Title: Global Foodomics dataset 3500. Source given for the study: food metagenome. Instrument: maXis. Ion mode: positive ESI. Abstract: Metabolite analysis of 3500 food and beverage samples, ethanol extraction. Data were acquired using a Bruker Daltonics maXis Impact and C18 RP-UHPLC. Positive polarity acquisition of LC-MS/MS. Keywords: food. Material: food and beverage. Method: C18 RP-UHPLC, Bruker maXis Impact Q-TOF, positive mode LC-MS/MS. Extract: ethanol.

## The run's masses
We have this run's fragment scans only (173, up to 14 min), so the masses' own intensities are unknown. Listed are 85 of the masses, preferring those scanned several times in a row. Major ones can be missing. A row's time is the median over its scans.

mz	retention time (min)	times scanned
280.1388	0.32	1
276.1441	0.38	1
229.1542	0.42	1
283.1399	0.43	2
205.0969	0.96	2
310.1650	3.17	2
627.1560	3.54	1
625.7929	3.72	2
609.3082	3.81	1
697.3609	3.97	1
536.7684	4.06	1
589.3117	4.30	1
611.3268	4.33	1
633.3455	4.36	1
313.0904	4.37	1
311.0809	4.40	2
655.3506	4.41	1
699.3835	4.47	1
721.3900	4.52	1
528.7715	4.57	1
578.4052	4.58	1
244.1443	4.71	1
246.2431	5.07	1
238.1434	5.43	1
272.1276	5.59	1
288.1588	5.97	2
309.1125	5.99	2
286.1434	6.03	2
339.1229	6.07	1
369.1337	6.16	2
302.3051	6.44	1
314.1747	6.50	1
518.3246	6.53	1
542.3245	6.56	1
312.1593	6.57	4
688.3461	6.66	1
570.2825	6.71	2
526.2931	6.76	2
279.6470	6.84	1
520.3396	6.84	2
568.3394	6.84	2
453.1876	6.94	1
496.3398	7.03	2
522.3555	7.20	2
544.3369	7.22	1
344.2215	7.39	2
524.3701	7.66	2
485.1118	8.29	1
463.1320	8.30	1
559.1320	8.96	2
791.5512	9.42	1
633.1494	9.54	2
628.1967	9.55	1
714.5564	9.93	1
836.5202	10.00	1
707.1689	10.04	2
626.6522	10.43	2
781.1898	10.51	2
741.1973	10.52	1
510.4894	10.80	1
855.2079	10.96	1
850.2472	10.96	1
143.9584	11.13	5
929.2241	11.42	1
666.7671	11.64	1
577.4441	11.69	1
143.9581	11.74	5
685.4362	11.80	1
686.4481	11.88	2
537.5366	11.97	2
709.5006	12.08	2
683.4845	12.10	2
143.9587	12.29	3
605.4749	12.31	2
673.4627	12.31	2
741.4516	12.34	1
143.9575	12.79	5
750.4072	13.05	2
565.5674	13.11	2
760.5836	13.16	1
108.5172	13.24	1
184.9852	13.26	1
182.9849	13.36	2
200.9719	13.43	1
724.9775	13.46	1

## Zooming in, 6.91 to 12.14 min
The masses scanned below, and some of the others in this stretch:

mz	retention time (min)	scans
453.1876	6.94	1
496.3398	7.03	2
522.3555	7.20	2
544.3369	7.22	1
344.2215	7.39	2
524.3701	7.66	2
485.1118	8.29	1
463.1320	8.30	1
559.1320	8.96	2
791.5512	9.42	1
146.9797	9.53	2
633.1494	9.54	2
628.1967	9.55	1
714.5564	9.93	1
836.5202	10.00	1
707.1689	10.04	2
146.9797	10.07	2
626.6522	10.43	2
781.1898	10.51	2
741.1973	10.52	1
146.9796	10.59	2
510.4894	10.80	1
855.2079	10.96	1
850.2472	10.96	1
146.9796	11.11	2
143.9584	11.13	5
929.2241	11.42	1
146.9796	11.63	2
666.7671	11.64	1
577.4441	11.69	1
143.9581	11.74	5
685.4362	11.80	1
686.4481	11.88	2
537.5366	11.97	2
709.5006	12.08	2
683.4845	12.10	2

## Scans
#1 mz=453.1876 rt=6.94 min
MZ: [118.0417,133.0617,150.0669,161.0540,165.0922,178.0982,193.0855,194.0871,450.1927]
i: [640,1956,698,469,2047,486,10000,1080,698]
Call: [M+Na]+ of C24H30O7; best candidate, uncertain: C=CCc1cc(OC)c(OC(C)C(OC(C)=O)c2ccc(OC)c(OC)c2)c(OC)c1. Confidence 0.53. Likely class: Benzene and substituted derivatives.
Fragment ions: 133.0617: C7H10NaO+; 193.0855: C11H13O3+
Ranked candidates for C24H30O7 [M+Na]+: C=CCc1cc(OC)c(OC(C)C(OC(C)=O)c2ccc(OC)c(OC)c2)c(OC)c1, p=0.53; C=CCc1ccc(OC)c(OC(C)C(OC(C)=O)c2ccc(OC)c(OC)c2)c1OC, p=0.10; not listed, p=0.37

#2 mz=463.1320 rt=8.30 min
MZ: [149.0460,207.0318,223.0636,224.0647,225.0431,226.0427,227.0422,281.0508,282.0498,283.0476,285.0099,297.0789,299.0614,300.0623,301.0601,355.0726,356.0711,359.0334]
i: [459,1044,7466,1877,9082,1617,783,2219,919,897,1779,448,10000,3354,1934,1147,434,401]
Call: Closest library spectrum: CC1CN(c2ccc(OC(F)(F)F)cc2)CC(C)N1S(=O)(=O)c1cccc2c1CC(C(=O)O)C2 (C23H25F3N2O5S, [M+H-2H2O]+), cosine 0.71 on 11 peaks; too weak to name it.

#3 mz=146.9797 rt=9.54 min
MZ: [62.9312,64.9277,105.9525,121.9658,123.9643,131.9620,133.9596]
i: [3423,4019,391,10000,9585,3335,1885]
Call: Reads as inorganic or metal-containing ion. Confidence 0.80.

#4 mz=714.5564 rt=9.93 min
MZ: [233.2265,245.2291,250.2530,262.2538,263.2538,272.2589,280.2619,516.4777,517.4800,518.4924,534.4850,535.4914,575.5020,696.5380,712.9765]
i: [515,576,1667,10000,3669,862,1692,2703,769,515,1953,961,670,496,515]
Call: Composition C40H76NO9+; not identified further.

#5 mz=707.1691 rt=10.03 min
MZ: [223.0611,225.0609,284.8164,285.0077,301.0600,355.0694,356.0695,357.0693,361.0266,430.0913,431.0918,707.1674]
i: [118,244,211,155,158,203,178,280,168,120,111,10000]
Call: Reads as siloxane background ion. This scan alone may not settle the call. Confidence 0.93.

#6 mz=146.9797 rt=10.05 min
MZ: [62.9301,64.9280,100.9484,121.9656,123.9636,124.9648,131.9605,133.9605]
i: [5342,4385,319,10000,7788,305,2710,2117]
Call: Reads as inorganic or metal-containing ion. Confidence 0.80.

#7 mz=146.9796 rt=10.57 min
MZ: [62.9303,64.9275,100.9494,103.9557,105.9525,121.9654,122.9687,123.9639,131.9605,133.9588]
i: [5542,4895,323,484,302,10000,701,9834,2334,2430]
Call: Reads as inorganic or metal-containing ion. Confidence 0.80.

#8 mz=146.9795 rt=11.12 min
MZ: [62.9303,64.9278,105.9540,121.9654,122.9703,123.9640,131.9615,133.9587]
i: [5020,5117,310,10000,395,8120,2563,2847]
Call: Reads as inorganic or metal-containing ion. Confidence 0.80.

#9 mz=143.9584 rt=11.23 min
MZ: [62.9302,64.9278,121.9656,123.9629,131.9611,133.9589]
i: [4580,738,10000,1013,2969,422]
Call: Reads as inorganic or metal-containing ion. Confidence 0.80.

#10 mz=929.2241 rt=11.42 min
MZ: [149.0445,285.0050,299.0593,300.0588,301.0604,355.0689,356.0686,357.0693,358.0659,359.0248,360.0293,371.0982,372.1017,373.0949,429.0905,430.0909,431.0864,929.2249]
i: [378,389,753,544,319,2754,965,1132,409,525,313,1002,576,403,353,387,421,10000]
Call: Reads as siloxane background ion. Confidence 0.95.

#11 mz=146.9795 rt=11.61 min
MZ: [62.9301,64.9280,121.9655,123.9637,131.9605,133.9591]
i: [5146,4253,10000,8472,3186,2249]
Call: Reads as inorganic or metal-containing ion. Confidence 0.80.

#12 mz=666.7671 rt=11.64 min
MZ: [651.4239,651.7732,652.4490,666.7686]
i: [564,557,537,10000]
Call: Reads as inorganic or metal-containing ion. This scan alone may not settle the call. Confidence 0.66.

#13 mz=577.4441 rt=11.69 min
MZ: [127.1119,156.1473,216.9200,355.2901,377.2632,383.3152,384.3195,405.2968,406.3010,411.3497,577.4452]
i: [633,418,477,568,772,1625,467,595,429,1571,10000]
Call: Composition C33H62NaO6+; not identified further. This scan alone may not settle the call.

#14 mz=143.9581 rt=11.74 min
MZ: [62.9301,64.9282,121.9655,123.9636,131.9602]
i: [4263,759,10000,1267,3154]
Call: Reads as inorganic or metal-containing ion. Confidence 0.80.

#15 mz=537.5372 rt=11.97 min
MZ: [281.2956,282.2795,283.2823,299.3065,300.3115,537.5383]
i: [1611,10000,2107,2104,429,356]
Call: [M+H]+ of C34H68N2O2; a weak lead is N-[2-(hexadecanoylamino)ethyl]hexadecanamide, CCCCCCCCCCCCCCCC(=O)NCCNC(=O)CCCCCCCCCCCCCCC or something close to it. Confidence 0.68. Likely class: Fatty Acyls.
Fragment ions: 281.2956: C18H37N2+; 282.2795: C18H36NO+; 537.5383: C34H69N2O2+ (precursor)

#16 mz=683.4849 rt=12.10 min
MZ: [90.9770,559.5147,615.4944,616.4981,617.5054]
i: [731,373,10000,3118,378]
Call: Tentative formulas, best first: C39H72O5PS+, score 0.09.

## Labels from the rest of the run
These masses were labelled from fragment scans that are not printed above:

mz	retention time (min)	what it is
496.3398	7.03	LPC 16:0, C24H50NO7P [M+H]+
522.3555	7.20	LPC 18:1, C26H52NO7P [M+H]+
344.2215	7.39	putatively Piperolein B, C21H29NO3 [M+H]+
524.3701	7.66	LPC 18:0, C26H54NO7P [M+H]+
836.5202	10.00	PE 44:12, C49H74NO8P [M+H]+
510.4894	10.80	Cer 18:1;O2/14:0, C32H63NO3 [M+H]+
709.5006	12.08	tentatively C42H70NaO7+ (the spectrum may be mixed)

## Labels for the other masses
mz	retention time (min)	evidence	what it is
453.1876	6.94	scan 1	tentatively C=CCc1cc(OC)c(OC(C)C(OC(C)=O)c2ccc(OC)c(OC)c2)c(OC)c1, C24H30O7 [M+Na]+
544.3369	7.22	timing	probably [M+Na]+ of the molecule that gives 522.3555 (LPC 18:1)
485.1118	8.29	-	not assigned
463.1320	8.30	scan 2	not assigned
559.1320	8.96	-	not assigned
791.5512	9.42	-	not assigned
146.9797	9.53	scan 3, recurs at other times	probably an inorganic or metal-containing ion (perhaps background, or a peak's tail)
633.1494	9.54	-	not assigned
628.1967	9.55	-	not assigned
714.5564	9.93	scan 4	probably C40H76NO9+
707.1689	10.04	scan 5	probably a siloxane background ion
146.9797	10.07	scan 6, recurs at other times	probably an inorganic or metal-containing ion (perhaps background, or a peak's tail)
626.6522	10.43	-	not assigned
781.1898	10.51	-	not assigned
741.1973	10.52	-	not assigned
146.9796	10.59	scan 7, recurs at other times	probably an inorganic or metal-containing ion (perhaps background, or a peak's tail)
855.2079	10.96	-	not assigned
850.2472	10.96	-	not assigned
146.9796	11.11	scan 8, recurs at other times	probably an inorganic or metal-containing ion (perhaps background, or a peak's tail)
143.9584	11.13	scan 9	probably an inorganic or metal-containing ion
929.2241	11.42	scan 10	probably a siloxane background ion
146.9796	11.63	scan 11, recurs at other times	probably an inorganic or metal-containing ion (perhaps background, or a peak's tail)
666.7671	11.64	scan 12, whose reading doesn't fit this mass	not assigned
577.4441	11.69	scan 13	probably C33H62NaO6+
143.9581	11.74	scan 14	probably an inorganic or metal-containing ion
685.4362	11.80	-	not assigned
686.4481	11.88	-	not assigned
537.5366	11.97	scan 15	tentatively N-[2-(hexadecanoylamino)ethyl]hexadecanamide or an isomer, C34H68N2O2 [M+H]+, usually a lab contaminant
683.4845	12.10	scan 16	not assigned

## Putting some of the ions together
- At 7.20 min, 2 masses probably come from one molecule, LPC 18:1 (C26H52NO7P): 522.3555 [M+H]+ and 544.3369 [M+Na]+.